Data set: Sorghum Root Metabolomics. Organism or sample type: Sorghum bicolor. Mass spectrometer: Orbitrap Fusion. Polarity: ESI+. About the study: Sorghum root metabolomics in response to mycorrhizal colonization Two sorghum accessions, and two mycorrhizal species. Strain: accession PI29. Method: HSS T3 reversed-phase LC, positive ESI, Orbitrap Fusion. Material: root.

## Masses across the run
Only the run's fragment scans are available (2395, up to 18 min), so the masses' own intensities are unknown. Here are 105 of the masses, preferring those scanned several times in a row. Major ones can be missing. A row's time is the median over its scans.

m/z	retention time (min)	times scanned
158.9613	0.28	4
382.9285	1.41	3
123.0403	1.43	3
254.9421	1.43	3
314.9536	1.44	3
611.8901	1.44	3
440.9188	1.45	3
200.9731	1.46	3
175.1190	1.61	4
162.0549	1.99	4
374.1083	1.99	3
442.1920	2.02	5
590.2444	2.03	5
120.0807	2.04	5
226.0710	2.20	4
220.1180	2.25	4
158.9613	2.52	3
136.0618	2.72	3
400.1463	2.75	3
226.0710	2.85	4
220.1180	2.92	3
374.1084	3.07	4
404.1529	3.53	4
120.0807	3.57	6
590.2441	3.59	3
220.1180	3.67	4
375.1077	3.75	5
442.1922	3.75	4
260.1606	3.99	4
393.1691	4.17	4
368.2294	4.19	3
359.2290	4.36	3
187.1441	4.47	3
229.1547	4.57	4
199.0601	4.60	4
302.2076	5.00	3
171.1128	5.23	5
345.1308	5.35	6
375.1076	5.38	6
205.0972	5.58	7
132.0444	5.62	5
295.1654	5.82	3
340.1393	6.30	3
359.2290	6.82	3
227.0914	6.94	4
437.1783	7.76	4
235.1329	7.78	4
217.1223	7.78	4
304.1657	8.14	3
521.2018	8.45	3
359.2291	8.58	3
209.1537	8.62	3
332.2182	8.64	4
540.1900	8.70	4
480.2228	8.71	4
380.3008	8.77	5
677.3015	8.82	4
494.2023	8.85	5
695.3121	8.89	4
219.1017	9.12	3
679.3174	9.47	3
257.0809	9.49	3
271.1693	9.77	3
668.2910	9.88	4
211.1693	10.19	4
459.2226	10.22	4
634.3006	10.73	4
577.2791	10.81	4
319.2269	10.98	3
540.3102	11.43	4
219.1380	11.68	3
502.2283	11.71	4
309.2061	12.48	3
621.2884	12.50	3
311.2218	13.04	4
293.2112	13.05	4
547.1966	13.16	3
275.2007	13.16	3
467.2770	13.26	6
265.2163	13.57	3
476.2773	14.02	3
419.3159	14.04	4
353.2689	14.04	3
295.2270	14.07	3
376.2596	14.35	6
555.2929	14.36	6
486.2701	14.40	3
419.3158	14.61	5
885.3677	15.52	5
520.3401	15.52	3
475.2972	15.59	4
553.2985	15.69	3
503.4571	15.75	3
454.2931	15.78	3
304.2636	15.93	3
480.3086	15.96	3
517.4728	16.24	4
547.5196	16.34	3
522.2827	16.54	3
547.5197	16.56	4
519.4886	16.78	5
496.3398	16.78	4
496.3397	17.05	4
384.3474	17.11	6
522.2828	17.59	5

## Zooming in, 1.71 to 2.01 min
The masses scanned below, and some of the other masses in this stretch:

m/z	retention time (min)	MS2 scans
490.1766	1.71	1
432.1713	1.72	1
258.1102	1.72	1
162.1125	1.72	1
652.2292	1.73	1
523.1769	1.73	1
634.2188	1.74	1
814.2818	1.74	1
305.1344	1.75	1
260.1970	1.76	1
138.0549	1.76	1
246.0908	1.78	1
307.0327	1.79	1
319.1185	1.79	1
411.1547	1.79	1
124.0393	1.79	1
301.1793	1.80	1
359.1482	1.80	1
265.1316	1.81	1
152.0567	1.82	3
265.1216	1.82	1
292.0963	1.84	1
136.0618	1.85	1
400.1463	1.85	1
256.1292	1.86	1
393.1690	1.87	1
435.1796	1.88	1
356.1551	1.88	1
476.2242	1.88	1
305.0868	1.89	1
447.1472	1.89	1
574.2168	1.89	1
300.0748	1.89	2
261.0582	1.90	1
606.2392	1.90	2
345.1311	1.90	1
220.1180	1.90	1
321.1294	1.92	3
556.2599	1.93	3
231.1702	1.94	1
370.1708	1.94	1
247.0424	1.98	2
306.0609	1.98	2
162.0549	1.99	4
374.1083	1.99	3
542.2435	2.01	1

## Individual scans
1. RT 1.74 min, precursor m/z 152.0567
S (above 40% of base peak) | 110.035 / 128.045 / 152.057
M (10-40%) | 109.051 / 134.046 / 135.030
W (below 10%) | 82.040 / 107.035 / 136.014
Putatively guanine (C5H5N5O, [M+H]+): Nc1nc(=O)c2[nH]cnc2[nH]1 No standard was run, so an isomer is possible.
Peaks: 109.051 C4H5N4+ (loss of HNCO); 110.035 C4H4N3O+ (loss of CH2N2); 134.046 C5H4N5+ (loss of H2O); 135.030 C5H3N4O+ (loss of NH3); 152.057 C5H6N5O+ precursor

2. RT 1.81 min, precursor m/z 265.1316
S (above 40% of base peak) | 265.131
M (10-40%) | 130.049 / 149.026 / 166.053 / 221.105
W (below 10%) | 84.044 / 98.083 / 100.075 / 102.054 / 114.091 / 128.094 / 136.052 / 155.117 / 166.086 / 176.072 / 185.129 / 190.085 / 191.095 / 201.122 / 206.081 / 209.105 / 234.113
Low-mass fragments fit 155.117 C8H15N2O+, 130.049 C5H8NO3+, 114.091 C6H12NO+, 102.054 C4H8NO2+, 100.075 C5H10NO+, 84.044 C4H6NO+.

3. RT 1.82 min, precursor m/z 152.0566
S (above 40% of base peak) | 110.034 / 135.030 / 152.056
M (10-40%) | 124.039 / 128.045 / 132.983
Composition C5H6N5O+; not identified further. Estimated probability 1.00.
Peaks: 110.034 C4H4N3O+ (loss of CH2N2); 135.030 C5H3N4O+ (loss of NH3); 152.056 C5H6N5O+ precursor

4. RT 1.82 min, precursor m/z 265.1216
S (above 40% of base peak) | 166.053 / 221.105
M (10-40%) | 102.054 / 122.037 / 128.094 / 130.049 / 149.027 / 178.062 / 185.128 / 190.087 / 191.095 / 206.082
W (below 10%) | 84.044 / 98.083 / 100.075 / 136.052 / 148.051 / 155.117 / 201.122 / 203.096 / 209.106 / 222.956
Low-mass fragments fit 155.117 C8H15N2O+, 130.049 C5H8NO3+, 102.054 C4H8NO2+, 100.075 C5H10NO+, 84.044 C4H6NO+.

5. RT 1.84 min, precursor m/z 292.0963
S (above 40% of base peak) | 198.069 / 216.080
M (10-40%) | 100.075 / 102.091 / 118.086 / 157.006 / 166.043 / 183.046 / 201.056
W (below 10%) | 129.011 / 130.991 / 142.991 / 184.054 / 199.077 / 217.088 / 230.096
Best ion formula, uncertain: C10H18N3O5S+. Estimated probability 0.57.
Peaks: 100.075 C5H10NO+ (loss of C5H8N2O4S); 102.091 C5H12NO+ (loss of C5H6N2O4S); 118.086 C5H12NO2+ (loss of C5H6N2O3S); 129.011 C4H5N2OS+ (loss of C6H13NO4); 142.991 C4H3N2O2S+ (loss of C6H15NO3); 157.006 C5H5N2O2S+ (loss of C5H13NO3); 166.043 C7H8N3S+; 183.046 C7H9N3OS+•; 198.069 C8H12N3OS+ (loss of C2H6O4); 201.056 C7H11N3O2S+•; 216.080 C8H14N3O2S+ (loss of C2H4O3); 230.096 C9H16N3O2S+ (loss of CH2O3)
Candidates for C10H17N3O5S [M+H]+, with the chance of each: COS(=O)c1ncc(C(O)C(C(=O)[O-])[N+](C)(C)C)[nH]1 (in silico) 12%; something else 88%

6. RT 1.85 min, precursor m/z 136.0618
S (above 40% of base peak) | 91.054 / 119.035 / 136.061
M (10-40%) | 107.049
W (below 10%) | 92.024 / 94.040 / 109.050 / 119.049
Composition C5H6N5+; not identified further.

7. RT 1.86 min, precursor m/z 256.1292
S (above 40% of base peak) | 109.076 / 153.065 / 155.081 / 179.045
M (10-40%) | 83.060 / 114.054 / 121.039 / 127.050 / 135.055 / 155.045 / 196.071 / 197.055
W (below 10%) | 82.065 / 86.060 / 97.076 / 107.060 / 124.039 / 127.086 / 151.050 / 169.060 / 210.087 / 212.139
Best ion formula, uncertain: C11H18N3O4+. Estimated probability 0.74.
Peaks: 82.065 C5H8N+ (loss of C6H10N2O4); 83.060 C4H7N2+ (loss of C7H11NO4); 86.060 C4H8NO+ (loss of C7H10N2O3); 97.076 C5H9N2+ (loss of C6H9NO4); 107.060 C6H7N2+ (loss of C5H11NO4); 109.076 C6H9N2+ (loss of C5H9NO4); 114.054 C5H8NO2+ (loss of C6H10N2O2); 121.039 C6H5N2O+ (loss of C5H13NO3); 124.039 C6H6NO2+ (loss of C5H12N2O2); 127.050 C5H7N2O2+ (loss of C6H11NO2); 127.086 C6H11N2O+ (loss of C5H7NO3); 135.055 C7H7N2O+ (loss of C4H11NO3); 151.050 C7H7N2O2+ (loss of C4H11NO2); 153.065 C7H9N2O2+ (loss of C4H9NO2); 155.045 C6H7N2O3+ (loss of C5H11NO); 155.081 C7H11N2O2+ (loss of C4H7NO2); 169.060 C7H9N2O3+ (loss of C4H9NO); 179.045 C8H7N2O3+; 196.071 C8H10N3O3+ (loss of C3H8O); 197.055 C8H9N2O4+ (loss of C3H9N); 210.087 C9H12N3O3+ (loss of C2H6O); 212.139 C10H18N3O2+ (loss of CO2)

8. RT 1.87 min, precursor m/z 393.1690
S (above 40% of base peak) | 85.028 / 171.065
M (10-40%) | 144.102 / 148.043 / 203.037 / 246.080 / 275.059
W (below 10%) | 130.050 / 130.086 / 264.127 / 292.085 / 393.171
Likely formula C16H28N2O7S ([M+H]+, ion C16H29N2O7S+). Estimated probability 0.85. Likely class: Carboxylic acids and derivatives.
Peaks: 85.028 C4H5O2+; 130.050 C5H8NO3+; 130.086 C6H12NO2+; 144.102 C7H14NO2+; 148.043 C5H10NO2S+; 171.065 C8H11O4+; 203.037 C8H11O4S+ (loss of C8H18N2O3); 393.171 C16H29N2O7S+ precursor
Candidates for C16H28N2O7S [M+H]+, with the chance of each: CC(=O)NC(CSC(C)CC(=O)OC(CC(=O)[O-])C[N+](C)(C)C)C(=O)O (in silico) 15%; CC(=O)NC(CSCC(C)C(=O)OC(CC(=O)[O-])C[N+](C)(C)C)C(=O)O (in silico) 4%; something else 81%

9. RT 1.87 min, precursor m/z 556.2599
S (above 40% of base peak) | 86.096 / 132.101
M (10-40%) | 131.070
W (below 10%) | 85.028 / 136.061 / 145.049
Best ion formula, uncertain: C23H42NO14+. Estimated probability 0.81.
Peaks: 86.096 C5H12N+; 131.070 C6H11O3+; 132.101 C6H14NO2+

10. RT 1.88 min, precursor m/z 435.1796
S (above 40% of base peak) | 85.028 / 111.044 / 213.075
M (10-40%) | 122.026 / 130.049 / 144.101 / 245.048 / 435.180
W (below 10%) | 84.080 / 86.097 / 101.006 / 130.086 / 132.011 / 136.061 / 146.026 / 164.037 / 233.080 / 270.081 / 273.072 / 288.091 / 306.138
Low-mass fragments fit 144.101 C7H14NO2+, 130.086 C6H12NO2+, 130.049 C5H8NO3+, 111.044 C6H7O2+, 86.097 C5H12N+, 85.028 C4H5O2+.

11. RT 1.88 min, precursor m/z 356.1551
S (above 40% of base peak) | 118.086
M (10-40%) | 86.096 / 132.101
Low-mass fragments fit 132.101 C6H14NO2+, 118.086 C5H12NO2+, 86.096 C5H12N+. Ranked ion formulas (unconfirmed): C13H26NO10+, score 0.86.

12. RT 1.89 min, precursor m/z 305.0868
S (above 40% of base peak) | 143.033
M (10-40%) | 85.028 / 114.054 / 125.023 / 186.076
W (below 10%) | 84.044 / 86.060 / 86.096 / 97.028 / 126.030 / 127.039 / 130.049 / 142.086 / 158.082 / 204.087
Best ion formula, uncertain: C12H17O9+. The call may need more than this one scan. Estimated probability 0.83.
Peaks: 85.028 C4H5O2+; 97.028 C5H5O2+; 125.023 C6H5O3+ (loss of C6H12O6); 143.033 C6H7O4+ (loss of C6H10O5)

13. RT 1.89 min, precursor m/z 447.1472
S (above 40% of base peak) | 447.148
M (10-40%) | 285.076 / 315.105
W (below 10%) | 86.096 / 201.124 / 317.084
Composition C17H28NaO12+; not identified further. Another ion of the same compound would help confirm this.

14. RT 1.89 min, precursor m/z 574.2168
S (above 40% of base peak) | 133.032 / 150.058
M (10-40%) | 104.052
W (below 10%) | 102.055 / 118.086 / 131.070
Low-mass fragments fit 131.070 C6H11O3+. Ranked ion formulas (unconfirmed): C22H40NO14S+, score 0.12.

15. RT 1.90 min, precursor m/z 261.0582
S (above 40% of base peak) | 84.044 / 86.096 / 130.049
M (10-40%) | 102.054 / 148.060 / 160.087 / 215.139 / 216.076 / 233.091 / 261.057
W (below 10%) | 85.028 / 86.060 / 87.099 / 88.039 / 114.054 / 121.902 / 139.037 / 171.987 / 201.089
Low-mass fragments fit 130.049 C5H8NO3+, 114.054 C5H8NO2+, 102.054 C4H8NO2+, 88.039 C3H6NO2+, 85.028 C4H5O2+, 84.044 C4H6NO+.

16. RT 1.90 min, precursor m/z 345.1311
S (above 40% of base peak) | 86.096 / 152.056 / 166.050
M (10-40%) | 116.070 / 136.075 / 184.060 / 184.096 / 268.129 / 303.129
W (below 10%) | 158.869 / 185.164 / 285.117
Low-mass fragments fit 136.075 C8H10NO+, 116.070 C5H10NO2+, 86.096 C5H12N+.

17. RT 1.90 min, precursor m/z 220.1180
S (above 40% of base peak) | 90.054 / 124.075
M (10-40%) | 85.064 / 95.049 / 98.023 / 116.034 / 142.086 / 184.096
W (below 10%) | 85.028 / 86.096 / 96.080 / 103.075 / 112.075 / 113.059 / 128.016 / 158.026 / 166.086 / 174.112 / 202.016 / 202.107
C9H17NO5, [M+H]+: pantothenic acid or an isomer (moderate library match). CC(C)(CO)C(O)C(=O)NCCC(=O)O. Compound class: Organic oxygen compounds / Organooxygen compounds.
Peaks: 85.064 C5H9O+ (loss of C4H9NO4); 90.054 C3H8NO2+ (loss of C6H10O3); 95.049 C6H7O+; 98.023 C4H4NO2+; 116.034 C4H6NO3+ (loss of C5H12O2); 124.075 C7H10NO+; 142.086 C7H12NO2+ (loss of C2H6O3); 184.096 C9H14NO3+ (loss of 2 H2O); 202.107 C9H16NO4+ (loss of H2O)

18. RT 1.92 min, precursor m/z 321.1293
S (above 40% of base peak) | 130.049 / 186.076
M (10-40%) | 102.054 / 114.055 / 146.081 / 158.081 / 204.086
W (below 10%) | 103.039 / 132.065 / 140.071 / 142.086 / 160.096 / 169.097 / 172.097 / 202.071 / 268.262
Likely formula C12H20N2O8 ([M+H]+, ion C12H21N2O8+). Estimated probability 0.98. Likely class: Carboxylic acids and derivatives.
Peaks: 102.054 C4H8NO2+; 103.039 C4H7O3+; 114.055 C5H8NO2+; 130.049 C5H8NO3+ (loss of C7H13NO5); 132.065 C5H10NO3+ (loss of C7H11NO5); 140.071 C7H10NO2+ (loss of C5H11NO6); 142.086 C7H12NO2+ (loss of C5H9NO6); 146.081 C6H12NO3+ (loss of C6H9NO5); 158.081 C7H12NO3+ (loss of C5H9NO5); 160.096 C7H14NO3+ (loss of C5H7NO5); 169.097 C8H13N2O2+ (loss of C4H8O6); 172.097 C8H14NO3+ (loss of C4H7NO5); 186.076 C8H12NO4+ (loss of C4H9NO4); 202.071 C8H12NO5+ (loss of C4H9NO3); 204.086 C8H14NO5+ (loss of C4H7NO3)
Candidates for C12H20N2O8 [M+H]+, with the chance of each: 3-epi-3-hydroxy-2'-deoxymugineic acid, O=C(O)C(O)CCNC(CCN1CC(O)C1C(=O)O)C(=O)O 15%; something else 85%

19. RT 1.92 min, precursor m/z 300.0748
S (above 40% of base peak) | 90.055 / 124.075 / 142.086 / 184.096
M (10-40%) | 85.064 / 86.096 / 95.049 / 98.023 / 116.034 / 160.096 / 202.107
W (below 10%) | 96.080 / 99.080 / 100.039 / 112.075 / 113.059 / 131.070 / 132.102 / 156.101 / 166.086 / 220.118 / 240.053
Likely formula C9H17NO8S ([M+H]+, ion C9H18NO8S+). Estimated probability 0.99. Likely class: Carboxylic acids and derivatives.
Peaks: 85.064 C5H9O+; 86.096 C5H12N+; 90.055 C3H8NO2+; 95.049 C6H7O+; 96.080 C6H10N+; 98.023 C4H4NO2+; 99.080 C6H11O+; 100.039 C4H6NO2+; 112.075 C6H10NO+ (loss of C3H8O7S); 113.059 C6H9O2+ (loss of C3H9NO6S); 116.034 C4H6NO3+ (loss of C5H12O5S); 124.075 C7H10NO+; 131.070 C6H11O3+ (loss of C3H7NO5S); 132.102 C6H14NO2+ (loss of C3H4O6S); 142.086 C7H12NO2+ (loss of C2H6O6S); 156.101 C8H14NO2+ (loss of CH4O6S); 160.096 C7H14NO3+ (loss of C2H4O5S); 202.107 C9H16NO4+ (loss of H2O4S); 220.118 C9H18NO5+ (loss of SO3); 240.053 C7H14NO6S+ (loss of C2H4O2)
Candidates for C9H17NO8S [M+H]+, with the chance of each: CC(C)(COS(=O)(=O)O)C(O)C(=O)NCCC(=O)O (in silico) 14%; CC(C)(CO)C(OS(=O)(=O)O)C(=O)NCCC(=O)O (in silico) 4%; CC(C)(CO)C(O)C(=O)NCCC(=O)OS(=O)(=O)O 3%; something else 79%

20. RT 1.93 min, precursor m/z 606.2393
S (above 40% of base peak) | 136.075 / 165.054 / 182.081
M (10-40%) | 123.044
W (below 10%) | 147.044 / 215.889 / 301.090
Best ion formula, uncertain: C26H40NO15+. Estimated probability 0.79.
Peaks: 123.044 C7H7O2+; 136.075 C8H10NO+; 147.044 C9H7O2+; 165.054 C9H9O3+; 182.081 C9H12NO3+

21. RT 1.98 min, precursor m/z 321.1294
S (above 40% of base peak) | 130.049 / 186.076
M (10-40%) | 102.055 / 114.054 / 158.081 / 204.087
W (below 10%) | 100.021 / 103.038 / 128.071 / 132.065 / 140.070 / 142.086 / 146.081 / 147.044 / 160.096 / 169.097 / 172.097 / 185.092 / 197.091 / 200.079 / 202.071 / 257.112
Likely formula C12H20N2O8 ([M+H]+, ion C12H21N2O8+). Estimated probability 0.98. Likely class: Carboxylic acids and derivatives.
Peaks: 102.055 C4H8NO2+; 103.038 C4H7O3+; 114.054 C5H8NO2+; 128.071 C6H10NO2+ (loss of C6H11NO6); 130.049 C5H8NO3+ (loss of C7H13NO5); 132.065 C5H10NO3+ (loss of C7H11NO5); 140.070 C7H10NO2+ (loss of C5H11NO6); 142.086 C7H12NO2+ (loss of C5H9NO6); 146.081 C6H12NO3+ (loss of C6H9NO5); 158.081 C7H12NO3+ (loss of C5H9NO5); 160.096 C7H14NO3+ (loss of C5H7NO5); 169.097 C8H13N2O2+ (loss of C4H8O6); 172.097 C8H14NO3+ (loss of C4H7NO5); 186.076 C8H12NO4+ (loss of C4H9NO4); 197.091 C9H13N2O3+ (loss of C3H8O5); 202.071 C8H12NO5+ (loss of C4H9NO3); 204.087 C8H14NO5+ (loss of C4H7NO3); 257.112 C11H17N2O5+ (loss of CH2O2 + H2O)
Candidates for C12H20N2O8 [M+H]+, with the chance of each: 3-epi-3-hydroxy-2'-deoxymugineic acid, O=C(O)C(O)CCNC(CCN1CC(O)C1C(=O)O)C(=O)O 15%; something else 85%

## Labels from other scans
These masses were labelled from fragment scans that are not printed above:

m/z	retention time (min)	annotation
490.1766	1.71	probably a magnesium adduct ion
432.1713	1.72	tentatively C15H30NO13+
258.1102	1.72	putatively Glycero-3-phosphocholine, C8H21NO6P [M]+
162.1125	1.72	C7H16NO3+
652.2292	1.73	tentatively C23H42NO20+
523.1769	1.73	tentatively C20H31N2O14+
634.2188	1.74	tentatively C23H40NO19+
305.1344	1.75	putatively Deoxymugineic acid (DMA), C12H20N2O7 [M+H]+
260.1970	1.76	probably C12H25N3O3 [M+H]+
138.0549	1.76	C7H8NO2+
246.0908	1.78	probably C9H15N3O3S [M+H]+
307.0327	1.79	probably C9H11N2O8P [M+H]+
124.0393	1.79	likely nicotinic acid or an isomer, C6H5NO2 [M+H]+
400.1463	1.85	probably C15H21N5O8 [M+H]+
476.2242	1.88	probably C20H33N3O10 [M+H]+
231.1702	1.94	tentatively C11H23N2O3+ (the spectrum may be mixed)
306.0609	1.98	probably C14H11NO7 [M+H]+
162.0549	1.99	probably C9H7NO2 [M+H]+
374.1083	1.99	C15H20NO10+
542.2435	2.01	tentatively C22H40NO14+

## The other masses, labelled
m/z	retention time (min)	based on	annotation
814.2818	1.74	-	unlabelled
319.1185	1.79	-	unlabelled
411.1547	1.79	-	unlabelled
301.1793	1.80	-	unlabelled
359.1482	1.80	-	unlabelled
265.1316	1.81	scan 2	unlabelled
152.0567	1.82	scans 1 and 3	putatively guanine, C5H5N5O [M+H]+
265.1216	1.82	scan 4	unlabelled
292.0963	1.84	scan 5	tentatively C10H18N3O5S+
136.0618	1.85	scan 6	probably C5H6N5+
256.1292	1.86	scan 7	tentatively C11H18N3O4+
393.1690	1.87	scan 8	probably C16H28N2O7S [M+H]+
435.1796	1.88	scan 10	unlabelled
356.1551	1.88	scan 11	unlabelled
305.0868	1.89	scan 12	tentatively C12H17O9+
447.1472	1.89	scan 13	probably C17H28NaO12+
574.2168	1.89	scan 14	unlabelled
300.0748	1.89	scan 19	probably C9H17NO8S [M+H]+
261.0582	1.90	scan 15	unlabelled
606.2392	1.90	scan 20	tentatively C26H40NO15+
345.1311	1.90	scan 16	unlabelled
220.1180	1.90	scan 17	tentatively pantothenic acid or an isomer, C9H17NO5 [M+H]+
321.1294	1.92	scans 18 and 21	probably C12H20N2O8 [M+H]+
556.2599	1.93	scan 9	tentatively C23H42NO14+
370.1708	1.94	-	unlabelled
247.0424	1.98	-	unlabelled